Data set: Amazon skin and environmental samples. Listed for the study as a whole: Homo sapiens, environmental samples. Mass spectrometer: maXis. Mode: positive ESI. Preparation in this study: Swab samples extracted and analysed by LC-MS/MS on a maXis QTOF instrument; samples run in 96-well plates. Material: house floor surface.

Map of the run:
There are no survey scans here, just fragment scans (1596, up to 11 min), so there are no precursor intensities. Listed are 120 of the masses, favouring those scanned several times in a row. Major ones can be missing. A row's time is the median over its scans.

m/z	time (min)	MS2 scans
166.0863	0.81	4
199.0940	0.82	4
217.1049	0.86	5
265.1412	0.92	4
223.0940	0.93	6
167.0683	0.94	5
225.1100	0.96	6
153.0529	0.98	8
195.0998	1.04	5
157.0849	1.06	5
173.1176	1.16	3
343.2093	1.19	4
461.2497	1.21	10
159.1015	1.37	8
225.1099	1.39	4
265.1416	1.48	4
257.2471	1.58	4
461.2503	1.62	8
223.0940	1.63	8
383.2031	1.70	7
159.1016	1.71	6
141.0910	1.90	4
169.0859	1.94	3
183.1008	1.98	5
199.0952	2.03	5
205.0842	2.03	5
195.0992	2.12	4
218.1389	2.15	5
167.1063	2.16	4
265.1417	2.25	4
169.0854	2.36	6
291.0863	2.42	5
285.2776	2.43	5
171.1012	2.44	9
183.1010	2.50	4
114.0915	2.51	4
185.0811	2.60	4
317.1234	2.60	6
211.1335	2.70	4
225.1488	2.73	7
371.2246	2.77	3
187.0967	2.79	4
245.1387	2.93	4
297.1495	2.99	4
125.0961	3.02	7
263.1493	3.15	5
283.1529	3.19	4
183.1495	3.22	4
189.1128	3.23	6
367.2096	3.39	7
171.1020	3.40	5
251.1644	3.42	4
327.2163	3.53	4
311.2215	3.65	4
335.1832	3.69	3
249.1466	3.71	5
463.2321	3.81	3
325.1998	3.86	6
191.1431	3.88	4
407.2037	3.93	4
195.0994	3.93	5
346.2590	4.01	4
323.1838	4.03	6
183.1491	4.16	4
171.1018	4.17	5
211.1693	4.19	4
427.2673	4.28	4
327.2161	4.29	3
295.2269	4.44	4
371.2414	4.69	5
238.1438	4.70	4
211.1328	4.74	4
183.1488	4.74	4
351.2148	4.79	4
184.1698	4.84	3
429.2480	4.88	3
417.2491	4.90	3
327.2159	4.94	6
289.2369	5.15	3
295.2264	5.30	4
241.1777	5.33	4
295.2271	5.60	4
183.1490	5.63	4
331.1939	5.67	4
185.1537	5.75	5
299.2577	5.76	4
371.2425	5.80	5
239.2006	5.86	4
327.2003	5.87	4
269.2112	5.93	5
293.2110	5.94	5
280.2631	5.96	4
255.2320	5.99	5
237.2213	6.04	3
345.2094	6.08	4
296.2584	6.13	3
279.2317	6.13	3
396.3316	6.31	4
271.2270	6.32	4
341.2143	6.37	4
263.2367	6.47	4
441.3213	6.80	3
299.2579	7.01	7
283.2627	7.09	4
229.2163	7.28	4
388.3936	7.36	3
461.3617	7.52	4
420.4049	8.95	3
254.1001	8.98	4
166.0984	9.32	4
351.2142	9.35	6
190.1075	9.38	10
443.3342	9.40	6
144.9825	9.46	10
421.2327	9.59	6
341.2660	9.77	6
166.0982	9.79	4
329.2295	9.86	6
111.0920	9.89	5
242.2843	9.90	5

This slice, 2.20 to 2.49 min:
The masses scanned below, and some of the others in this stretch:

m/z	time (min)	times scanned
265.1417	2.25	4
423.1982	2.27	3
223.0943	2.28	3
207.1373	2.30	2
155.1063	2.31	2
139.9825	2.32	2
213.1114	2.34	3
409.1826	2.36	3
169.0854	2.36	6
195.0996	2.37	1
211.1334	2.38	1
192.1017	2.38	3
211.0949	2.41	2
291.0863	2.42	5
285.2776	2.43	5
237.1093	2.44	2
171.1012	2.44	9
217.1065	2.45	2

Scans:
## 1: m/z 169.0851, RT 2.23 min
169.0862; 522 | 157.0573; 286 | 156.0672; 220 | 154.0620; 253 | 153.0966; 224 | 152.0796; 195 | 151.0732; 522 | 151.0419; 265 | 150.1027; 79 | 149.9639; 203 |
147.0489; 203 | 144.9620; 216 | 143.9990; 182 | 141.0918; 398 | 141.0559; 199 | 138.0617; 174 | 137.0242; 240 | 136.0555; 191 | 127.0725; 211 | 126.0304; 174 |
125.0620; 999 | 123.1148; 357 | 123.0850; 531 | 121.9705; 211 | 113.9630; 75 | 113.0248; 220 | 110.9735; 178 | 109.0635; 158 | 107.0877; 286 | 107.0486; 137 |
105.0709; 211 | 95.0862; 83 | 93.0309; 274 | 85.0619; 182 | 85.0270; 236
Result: Composition C9H13O3+; not identified further. This scan alone may not settle the call.

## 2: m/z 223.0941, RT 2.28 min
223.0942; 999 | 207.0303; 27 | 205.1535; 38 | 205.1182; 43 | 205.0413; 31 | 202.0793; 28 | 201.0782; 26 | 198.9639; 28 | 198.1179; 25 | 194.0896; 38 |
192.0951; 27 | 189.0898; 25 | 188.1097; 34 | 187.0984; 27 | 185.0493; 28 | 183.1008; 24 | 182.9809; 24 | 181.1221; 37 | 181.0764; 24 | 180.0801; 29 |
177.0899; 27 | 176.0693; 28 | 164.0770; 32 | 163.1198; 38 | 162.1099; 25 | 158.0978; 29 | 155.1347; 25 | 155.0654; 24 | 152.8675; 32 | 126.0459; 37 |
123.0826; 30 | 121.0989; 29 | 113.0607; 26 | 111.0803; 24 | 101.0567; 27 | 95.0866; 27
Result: Ion formula probably C10H16NaO4+. This scan alone may not settle the call.

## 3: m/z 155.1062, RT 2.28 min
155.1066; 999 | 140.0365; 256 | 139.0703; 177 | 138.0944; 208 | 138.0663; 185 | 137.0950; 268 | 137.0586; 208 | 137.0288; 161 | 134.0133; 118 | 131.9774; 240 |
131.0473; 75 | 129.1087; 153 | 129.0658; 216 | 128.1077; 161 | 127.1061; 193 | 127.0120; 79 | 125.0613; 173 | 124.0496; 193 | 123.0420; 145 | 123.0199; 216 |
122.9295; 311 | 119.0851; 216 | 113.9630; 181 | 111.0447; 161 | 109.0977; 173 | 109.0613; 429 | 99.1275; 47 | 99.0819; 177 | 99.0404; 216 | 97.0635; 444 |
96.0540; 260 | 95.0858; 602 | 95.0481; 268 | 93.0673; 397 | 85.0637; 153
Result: Composition C9H15O2+; not identified further.

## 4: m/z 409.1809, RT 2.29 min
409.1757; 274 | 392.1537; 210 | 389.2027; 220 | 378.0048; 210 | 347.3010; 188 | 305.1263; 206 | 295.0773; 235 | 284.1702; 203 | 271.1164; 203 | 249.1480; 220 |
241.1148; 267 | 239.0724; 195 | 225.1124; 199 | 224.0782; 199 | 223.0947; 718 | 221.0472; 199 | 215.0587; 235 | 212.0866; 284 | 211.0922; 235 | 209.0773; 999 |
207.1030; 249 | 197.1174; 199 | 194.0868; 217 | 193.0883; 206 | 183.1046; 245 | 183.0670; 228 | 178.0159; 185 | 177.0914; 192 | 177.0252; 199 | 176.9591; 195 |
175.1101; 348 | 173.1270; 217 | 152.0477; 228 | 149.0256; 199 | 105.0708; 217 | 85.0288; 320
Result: Precursor loses NH3 to 392.1537. Fragments with one fitting formula: 105.0708 C8H9+, 85.0288 C4H5O2+.

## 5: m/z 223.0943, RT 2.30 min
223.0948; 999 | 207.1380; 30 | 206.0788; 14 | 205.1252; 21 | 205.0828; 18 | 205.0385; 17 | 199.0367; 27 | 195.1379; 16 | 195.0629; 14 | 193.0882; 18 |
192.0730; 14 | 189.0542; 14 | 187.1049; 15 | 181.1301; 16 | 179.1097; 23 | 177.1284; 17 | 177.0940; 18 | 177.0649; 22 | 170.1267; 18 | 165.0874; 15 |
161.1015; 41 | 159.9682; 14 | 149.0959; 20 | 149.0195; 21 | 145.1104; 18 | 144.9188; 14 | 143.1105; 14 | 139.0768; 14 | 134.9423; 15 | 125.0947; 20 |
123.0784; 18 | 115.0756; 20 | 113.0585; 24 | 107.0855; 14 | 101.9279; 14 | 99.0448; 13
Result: Ion formula probably C10H16NaO4+.

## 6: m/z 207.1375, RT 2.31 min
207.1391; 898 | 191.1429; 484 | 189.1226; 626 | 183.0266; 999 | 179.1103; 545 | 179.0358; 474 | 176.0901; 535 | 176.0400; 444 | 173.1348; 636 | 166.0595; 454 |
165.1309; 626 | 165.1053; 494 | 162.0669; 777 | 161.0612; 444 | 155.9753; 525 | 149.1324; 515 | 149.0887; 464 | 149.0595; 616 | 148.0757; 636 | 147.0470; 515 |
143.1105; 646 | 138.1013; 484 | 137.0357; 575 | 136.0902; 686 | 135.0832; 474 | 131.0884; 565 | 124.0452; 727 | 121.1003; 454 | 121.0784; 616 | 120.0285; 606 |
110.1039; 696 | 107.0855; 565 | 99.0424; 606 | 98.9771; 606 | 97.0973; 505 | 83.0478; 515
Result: Ion formula probably C13H19O2+. Much of the strong signal is not assigned to this ion.

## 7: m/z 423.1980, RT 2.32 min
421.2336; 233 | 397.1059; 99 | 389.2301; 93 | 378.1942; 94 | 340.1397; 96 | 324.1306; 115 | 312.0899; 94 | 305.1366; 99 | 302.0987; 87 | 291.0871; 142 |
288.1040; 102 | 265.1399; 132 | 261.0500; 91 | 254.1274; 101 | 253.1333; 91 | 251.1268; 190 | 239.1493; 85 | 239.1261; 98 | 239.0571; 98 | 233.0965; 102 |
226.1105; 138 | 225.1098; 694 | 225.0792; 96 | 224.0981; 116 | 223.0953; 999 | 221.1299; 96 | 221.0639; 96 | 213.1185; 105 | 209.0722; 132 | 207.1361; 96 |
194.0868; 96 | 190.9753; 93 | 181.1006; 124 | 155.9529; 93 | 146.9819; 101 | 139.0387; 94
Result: Ion formula probably C20H32NaO8+. This scan alone may not settle the call.
Peak formulas, by exact mass: 139.0387: C7H7O3+ | 181.1006: C14H13+ | 207.1361: C11H20NaO2+ | 221.0639: C6H14NaO7+ | 225.1098: C10H18NaO4+ (loss of C10H14O4) | 239.1261: C11H20NaO4+ (loss of C9H12O4) | 239.1493: C10H23O6+ (loss of C10H9NaO2) | 265.1399: C13H22NaO4+ (loss of C7H10O4)

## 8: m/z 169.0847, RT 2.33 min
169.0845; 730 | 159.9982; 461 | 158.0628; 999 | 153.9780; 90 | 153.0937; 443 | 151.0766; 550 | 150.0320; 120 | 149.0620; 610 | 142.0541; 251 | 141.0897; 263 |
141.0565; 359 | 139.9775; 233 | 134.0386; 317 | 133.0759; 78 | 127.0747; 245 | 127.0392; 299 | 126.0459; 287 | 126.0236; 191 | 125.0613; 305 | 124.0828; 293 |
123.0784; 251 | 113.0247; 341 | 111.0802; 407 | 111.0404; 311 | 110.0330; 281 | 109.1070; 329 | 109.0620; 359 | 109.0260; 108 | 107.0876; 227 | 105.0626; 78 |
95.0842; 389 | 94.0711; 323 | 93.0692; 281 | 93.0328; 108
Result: Precursor loses CO to 141.0897, C2H2O to 127.0747, CH2O2 to 123.0784, C2H2O3 to 95.0842. Fragments with one fitting formula: 93.0692 C7H9+.

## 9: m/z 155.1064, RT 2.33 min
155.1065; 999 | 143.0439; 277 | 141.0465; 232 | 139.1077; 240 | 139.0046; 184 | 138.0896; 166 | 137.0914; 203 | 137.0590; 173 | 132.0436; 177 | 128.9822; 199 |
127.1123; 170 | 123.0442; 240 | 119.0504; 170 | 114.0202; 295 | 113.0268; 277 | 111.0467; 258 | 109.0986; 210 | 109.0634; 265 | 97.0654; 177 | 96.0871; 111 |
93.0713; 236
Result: Composition C9H15O2+; not identified further. Much of the strong signal is not assigned to this ion.

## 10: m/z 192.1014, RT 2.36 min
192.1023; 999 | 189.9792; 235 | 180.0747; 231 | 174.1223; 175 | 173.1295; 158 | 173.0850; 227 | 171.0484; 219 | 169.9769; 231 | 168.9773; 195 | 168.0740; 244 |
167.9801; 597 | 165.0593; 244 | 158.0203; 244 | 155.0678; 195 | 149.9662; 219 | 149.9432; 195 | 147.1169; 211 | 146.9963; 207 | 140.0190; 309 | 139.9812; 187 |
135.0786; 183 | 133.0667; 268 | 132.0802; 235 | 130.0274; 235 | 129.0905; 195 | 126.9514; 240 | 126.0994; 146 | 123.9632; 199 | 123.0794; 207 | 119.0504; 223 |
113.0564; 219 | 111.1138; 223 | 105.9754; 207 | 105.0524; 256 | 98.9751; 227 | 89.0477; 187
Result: Ion formula probably C11H14NO2+. This scan alone may not settle the call. Much of the strong signal is not assigned to this ion.

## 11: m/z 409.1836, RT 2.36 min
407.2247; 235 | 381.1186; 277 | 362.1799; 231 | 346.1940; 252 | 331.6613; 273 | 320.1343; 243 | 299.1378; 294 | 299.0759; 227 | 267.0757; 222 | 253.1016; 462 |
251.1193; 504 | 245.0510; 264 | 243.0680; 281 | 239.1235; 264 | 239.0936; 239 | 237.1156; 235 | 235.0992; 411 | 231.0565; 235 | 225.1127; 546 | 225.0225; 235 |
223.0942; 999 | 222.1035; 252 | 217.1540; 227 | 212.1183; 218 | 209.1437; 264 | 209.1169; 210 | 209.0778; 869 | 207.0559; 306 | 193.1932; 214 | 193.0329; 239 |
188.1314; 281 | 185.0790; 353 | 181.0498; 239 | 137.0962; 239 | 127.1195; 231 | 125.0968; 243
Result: Ion formula probably C19H30NaO8+. Another ion of the same compound would help confirm this. Much of the strong signal is not assigned to this ion.

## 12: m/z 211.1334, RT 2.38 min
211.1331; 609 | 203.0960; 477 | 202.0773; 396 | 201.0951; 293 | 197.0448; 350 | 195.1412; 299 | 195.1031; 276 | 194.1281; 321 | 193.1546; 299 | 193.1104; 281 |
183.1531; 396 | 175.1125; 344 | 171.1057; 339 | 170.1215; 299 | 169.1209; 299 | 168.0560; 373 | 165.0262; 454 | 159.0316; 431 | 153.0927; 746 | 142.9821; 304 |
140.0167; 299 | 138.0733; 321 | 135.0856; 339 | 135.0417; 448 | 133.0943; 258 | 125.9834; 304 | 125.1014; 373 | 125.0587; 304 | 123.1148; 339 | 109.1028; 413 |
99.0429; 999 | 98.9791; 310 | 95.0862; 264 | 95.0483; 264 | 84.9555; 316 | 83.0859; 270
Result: Composition C12H19O3+; not identified further. Much of the strong signal is not assigned to this ion.

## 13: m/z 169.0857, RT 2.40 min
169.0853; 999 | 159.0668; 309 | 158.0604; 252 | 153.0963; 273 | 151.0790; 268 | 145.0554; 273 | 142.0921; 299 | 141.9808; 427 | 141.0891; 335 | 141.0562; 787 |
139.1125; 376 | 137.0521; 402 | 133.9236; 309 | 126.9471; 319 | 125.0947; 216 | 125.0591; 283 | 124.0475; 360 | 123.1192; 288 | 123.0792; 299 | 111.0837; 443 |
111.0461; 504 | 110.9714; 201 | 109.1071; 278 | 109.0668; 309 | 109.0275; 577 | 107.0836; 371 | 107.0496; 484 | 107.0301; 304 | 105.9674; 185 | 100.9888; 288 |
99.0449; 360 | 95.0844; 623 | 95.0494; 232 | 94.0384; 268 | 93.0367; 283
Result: Ion C9H13O3+, likely [M+H]+ of C9H12O3; structure open. Much of the strong signal is not assigned to this ion.

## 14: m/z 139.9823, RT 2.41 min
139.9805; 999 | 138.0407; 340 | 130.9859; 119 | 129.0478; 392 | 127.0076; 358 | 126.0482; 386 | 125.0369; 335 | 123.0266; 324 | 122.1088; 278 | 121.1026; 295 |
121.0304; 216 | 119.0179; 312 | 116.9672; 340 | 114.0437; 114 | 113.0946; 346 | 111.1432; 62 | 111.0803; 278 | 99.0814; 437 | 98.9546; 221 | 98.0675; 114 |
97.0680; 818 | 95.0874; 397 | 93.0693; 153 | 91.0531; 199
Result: Unknown.

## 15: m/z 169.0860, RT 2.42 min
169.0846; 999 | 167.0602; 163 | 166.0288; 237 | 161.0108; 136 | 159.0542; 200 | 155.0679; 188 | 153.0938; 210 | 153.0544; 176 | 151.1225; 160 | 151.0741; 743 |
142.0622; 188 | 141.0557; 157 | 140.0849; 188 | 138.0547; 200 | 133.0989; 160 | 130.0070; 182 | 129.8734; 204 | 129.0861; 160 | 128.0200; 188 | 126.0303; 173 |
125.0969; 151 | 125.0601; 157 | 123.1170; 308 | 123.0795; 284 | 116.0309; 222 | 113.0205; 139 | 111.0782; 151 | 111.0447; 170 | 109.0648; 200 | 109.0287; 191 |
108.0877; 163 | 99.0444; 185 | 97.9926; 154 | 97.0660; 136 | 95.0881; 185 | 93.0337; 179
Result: Composition C9H13O3+; not identified further.

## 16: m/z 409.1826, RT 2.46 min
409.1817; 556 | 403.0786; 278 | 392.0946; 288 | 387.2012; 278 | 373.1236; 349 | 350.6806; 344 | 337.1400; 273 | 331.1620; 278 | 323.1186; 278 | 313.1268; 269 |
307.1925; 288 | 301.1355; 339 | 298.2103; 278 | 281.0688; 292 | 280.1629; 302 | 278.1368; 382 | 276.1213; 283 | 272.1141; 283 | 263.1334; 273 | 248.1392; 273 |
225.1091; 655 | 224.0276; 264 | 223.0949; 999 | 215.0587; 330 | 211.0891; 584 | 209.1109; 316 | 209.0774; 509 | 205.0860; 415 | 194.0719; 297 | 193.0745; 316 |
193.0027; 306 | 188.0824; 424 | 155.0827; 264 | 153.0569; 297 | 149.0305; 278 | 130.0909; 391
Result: Ion formula probably C19H30NaO8+. Another ion of the same compound would help confirm this.

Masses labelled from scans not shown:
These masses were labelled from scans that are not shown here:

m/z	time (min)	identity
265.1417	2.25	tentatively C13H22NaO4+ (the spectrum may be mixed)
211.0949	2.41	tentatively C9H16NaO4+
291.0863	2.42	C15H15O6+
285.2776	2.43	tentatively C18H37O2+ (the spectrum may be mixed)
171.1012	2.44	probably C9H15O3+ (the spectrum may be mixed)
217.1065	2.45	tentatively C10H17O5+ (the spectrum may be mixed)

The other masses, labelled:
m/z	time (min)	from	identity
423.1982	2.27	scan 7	tentatively C20H32NaO8+
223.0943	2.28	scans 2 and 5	tentatively C10H16NaO4+
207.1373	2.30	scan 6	tentatively C13H19O2+ (the spectrum may be mixed)
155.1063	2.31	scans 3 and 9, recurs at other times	probably C9H15O2+ (perhaps background, or a peak's tail)
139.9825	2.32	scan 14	unknown
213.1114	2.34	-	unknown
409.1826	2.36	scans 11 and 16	tentatively C19H30NaO8+ (the spectrum may be mixed)
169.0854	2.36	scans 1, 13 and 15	probably C9H12O3 [M+H]+ (the spectrum may be mixed)
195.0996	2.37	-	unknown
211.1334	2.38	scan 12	probably C12H19O3+ (the spectrum may be mixed)
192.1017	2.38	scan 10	tentatively C11H14NO2+ (the spectrum may be mixed)
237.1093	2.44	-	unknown